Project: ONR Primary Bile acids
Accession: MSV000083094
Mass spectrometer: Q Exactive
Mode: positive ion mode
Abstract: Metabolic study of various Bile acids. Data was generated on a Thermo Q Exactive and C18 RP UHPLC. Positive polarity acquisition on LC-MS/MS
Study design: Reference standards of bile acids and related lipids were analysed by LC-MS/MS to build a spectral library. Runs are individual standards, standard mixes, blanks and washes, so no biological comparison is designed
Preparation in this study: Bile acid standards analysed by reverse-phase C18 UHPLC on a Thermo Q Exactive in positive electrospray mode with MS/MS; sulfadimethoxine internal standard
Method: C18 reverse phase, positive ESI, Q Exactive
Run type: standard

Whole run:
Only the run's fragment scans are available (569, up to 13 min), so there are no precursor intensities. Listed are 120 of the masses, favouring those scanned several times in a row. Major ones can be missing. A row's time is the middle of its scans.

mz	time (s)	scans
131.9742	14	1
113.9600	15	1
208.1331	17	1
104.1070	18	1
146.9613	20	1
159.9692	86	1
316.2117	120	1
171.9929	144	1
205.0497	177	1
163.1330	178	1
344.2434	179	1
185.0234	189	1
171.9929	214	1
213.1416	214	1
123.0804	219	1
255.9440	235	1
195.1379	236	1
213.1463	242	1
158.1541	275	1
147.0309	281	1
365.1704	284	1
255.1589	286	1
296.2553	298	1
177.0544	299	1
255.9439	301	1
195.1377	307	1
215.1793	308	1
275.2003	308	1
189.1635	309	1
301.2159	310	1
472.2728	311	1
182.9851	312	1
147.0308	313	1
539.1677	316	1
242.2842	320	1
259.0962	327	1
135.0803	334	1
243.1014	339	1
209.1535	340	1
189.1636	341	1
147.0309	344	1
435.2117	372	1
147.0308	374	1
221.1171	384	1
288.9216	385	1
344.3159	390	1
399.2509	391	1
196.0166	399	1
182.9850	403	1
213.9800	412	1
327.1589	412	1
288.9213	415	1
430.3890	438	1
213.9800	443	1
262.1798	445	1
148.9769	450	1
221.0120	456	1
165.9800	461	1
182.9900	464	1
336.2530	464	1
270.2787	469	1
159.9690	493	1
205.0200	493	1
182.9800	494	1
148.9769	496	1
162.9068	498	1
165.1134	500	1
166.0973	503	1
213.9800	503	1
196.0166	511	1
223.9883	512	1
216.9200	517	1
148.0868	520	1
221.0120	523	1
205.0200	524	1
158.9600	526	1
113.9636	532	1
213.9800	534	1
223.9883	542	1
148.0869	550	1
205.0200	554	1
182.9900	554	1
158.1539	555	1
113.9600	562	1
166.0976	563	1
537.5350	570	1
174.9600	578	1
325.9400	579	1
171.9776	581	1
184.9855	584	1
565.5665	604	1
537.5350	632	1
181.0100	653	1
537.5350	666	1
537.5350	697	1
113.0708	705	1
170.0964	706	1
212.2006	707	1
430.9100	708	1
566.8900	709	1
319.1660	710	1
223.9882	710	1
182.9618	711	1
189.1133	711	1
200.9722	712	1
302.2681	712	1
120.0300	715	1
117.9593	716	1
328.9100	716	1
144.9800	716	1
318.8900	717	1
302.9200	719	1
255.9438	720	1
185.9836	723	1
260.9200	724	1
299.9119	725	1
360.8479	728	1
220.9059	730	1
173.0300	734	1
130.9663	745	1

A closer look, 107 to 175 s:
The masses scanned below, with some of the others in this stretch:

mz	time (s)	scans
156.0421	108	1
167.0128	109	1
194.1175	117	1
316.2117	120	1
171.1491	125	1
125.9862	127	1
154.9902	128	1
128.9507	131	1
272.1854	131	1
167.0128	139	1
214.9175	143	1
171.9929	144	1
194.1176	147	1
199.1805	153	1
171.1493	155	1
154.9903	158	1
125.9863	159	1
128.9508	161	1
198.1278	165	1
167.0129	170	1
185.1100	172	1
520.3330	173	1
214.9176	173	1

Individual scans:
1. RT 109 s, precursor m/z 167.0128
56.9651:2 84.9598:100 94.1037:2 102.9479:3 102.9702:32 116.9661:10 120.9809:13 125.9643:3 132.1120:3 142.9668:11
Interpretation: Likely calcium adduct ion: CaC5H7N2O2+.

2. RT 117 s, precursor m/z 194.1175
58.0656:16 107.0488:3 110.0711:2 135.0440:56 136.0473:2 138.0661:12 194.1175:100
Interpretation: [M]+ of C11H16NO2; best candidate, uncertain: (4-carboxyphenyl)methyl-trimethylazanium, C[N+](C)(C)Cc1ccc(C(=O)O)cc1.
Fragment ions:
  58.0656 = C3H8N+
  107.0488 = C7H7O+ (loss of C4H9NO)
  135.0440 = C8H7O2+ (loss of C3H9N)
  194.1175 = C11H16NO2+ precursor
Structure candidates for C11H16NO2 [M]+, most likely first:
  (4-carboxyphenyl)methyl-trimethylazanium, C[N+](C)(C)Cc1ccc(C(=O)O)cc1: 57%
  (3-carboxyphenyl)methyl-trimethylazanium, C[N+](C)(C)Cc1cccc(C(=O)O)c1: 6%
  not listed: 37%

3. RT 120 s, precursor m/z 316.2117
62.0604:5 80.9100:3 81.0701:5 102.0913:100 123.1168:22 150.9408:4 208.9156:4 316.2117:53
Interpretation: Ion C16H30NO5+, likely [M+H]+ of C16H29NO5; structure open. Class: Fatty Acyls.
Fragment ions:
  62.0604 = C2H8NO+
  81.0701 = C6H9+
  102.0913 = C5H12NO+
  123.1168 = C9H15+
  316.2117 = C16H30NO5+ precursor
Structure candidates for C16H29NO5 [M+H]+, most likely first:
  COC(=O)CCC(=O)OCCN1C(C)(C)CC(O)CC1(C)C: 11%
  CC1(C)CC(OC(=O)CCCC(=O)O)CC(C)(C)N1CCO (in silico): 3%
  COC(=O)CCC(=O)OC1CC(C)(C)N(CCO)C(C)(C)C1 (in silico): 3%
  not listed: 83%

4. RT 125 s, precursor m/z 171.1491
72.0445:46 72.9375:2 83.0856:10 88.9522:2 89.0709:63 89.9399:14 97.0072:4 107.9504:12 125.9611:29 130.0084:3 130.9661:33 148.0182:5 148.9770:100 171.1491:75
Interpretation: Ion formula probably C9H19N2O+.

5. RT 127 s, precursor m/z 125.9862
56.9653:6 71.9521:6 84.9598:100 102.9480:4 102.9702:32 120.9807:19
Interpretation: Likely calcium adduct ion: CaC3H4NO2+.

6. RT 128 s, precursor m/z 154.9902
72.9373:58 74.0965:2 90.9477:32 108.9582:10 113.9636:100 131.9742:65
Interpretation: Likely inorganic or metal-containing ion.

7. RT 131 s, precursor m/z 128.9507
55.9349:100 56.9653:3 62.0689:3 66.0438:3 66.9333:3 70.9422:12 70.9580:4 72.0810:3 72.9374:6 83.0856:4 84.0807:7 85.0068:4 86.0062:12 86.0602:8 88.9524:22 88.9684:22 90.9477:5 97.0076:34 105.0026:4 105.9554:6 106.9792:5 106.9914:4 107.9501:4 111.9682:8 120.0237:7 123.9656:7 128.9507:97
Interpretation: Likely inorganic or metal-containing ion.

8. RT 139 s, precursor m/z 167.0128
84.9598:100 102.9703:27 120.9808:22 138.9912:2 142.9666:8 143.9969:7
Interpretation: Likely inorganic or metal-containing ion.

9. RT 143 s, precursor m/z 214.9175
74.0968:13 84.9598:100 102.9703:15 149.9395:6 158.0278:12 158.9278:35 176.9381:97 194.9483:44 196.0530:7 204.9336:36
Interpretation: Likely inorganic or metal-containing ion.

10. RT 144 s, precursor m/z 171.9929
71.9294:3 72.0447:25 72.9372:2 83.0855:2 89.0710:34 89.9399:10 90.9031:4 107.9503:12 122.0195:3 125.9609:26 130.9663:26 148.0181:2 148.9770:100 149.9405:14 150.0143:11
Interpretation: Likely inorganic or metal-containing ion.

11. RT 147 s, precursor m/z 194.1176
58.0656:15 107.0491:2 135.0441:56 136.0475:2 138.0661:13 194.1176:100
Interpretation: [M]+ of C11H16NO2; best candidate, uncertain: (4-carboxyphenyl)methyl-trimethylazanium, C[N+](C)(C)Cc1ccc(C(=O)O)cc1.
Fragment ions:
  58.0656 = C3H8N+
  107.0491 = C7H7O+ (loss of C4H9NO)
  135.0441 = C8H7O2+ (loss of C3H9N)
  194.1176 = C11H16NO2+ precursor
Structure candidates for C11H16NO2 [M]+, most likely first:
  (4-carboxyphenyl)methyl-trimethylazanium, C[N+](C)(C)Cc1ccc(C(=O)O)cc1: 57%
  (3-carboxyphenyl)methyl-trimethylazanium, C[N+](C)(C)Cc1cccc(C(=O)O)c1: 6%
  not listed: 37%

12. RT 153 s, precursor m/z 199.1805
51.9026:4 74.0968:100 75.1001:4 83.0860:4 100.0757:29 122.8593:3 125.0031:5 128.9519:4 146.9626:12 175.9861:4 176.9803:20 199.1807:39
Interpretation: Ion C11H23N2O+, likely [M+H]+ of C11H22N2O; structure open. Class: Organic carbonic acids and derivatives. This scan alone may not settle the call.
Fragment ions:
  74.0968 = C4H12N+
  100.0757 = C5H10NO+ (loss of C6H13N)
  199.1807 = C11H23N2O+ precursor
Structure candidates for C11H22N2O [M+H]+, most likely first:
  3-cyclohexyl-1,1-diethylurea, CCN(CC)C(=O)NC1CCCCC1: 16%
  not listed: 84%

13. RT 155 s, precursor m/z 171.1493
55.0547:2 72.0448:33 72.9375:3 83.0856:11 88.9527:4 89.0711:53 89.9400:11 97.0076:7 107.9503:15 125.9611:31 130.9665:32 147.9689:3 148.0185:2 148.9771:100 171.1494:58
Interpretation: Ion formula probably C9H19N2O+. Some main peaks are unassigned, so the spectrum may be mixed.

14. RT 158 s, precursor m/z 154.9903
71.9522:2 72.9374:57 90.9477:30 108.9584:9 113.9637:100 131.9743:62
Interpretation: Likely inorganic or metal-containing ion.

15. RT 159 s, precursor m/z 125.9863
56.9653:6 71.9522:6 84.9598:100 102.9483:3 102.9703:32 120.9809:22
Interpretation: Likely calcium adduct ion: CaC3H4NO2+.

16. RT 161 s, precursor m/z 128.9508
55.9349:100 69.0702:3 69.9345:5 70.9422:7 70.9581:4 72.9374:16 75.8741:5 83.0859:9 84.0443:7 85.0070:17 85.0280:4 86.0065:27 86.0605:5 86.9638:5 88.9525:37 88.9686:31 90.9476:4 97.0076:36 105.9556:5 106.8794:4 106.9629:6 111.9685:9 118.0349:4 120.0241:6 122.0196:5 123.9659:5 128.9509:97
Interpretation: Likely inorganic or metal-containing ion.

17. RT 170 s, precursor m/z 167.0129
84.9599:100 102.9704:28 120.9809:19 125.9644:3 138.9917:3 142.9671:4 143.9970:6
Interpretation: Likely inorganic or metal-containing ion.

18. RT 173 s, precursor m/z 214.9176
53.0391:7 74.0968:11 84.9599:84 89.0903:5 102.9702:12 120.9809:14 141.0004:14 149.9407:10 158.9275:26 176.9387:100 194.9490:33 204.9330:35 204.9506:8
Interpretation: Likely inorganic or metal-containing ion.

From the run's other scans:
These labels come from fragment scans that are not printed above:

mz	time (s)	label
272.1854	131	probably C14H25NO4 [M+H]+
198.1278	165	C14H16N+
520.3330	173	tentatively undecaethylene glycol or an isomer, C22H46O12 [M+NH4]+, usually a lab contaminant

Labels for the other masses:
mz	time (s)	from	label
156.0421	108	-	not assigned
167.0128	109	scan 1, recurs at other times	probably a calcium adduct ion (perhaps background, or a peak's tail)
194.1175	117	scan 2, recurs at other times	tentatively (4-carboxyphenyl)methyl-trimethylazanium, C11H16NO2 [M]+, usually a lab contaminant (perhaps background, or a peak's tail)
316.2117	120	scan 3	probably C16H29NO5 [M+H]+
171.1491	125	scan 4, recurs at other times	tentatively C9H19N2O+ (perhaps background, or a peak's tail)
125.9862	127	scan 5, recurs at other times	probably a calcium adduct ion (perhaps background, or a peak's tail)
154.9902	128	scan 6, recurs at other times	probably an inorganic or metal-containing ion (perhaps background, or a peak's tail)
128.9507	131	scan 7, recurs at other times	probably an inorganic or metal-containing ion (perhaps background, or a peak's tail)
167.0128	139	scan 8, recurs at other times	probably an inorganic or metal-containing ion (perhaps background, or a peak's tail)
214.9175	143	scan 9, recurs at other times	probably an inorganic or metal-containing ion (perhaps background, or a peak's tail)
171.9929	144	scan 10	probably an inorganic or metal-containing ion
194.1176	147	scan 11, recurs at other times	tentatively (4-carboxyphenyl)methyl-trimethylazanium, C11H16NO2 [M]+, usually a lab contaminant (perhaps background, or a peak's tail)
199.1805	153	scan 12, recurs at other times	probably C11H22N2O [M+H]+ (perhaps background, or a peak's tail)
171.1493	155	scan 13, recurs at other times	tentatively C9H19N2O+ (the spectrum may be mixed) (perhaps background, or a peak's tail)
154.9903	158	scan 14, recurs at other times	probably an inorganic or metal-containing ion (perhaps background, or a peak's tail)
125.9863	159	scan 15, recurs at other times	probably a calcium adduct ion (perhaps background, or a peak's tail)
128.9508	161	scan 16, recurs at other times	probably an inorganic or metal-containing ion (perhaps background, or a peak's tail)
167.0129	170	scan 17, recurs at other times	probably an inorganic or metal-containing ion (perhaps background, or a peak's tail)
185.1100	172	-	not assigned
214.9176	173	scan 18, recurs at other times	probably an inorganic or metal-containing ion (perhaps background, or a peak's tail)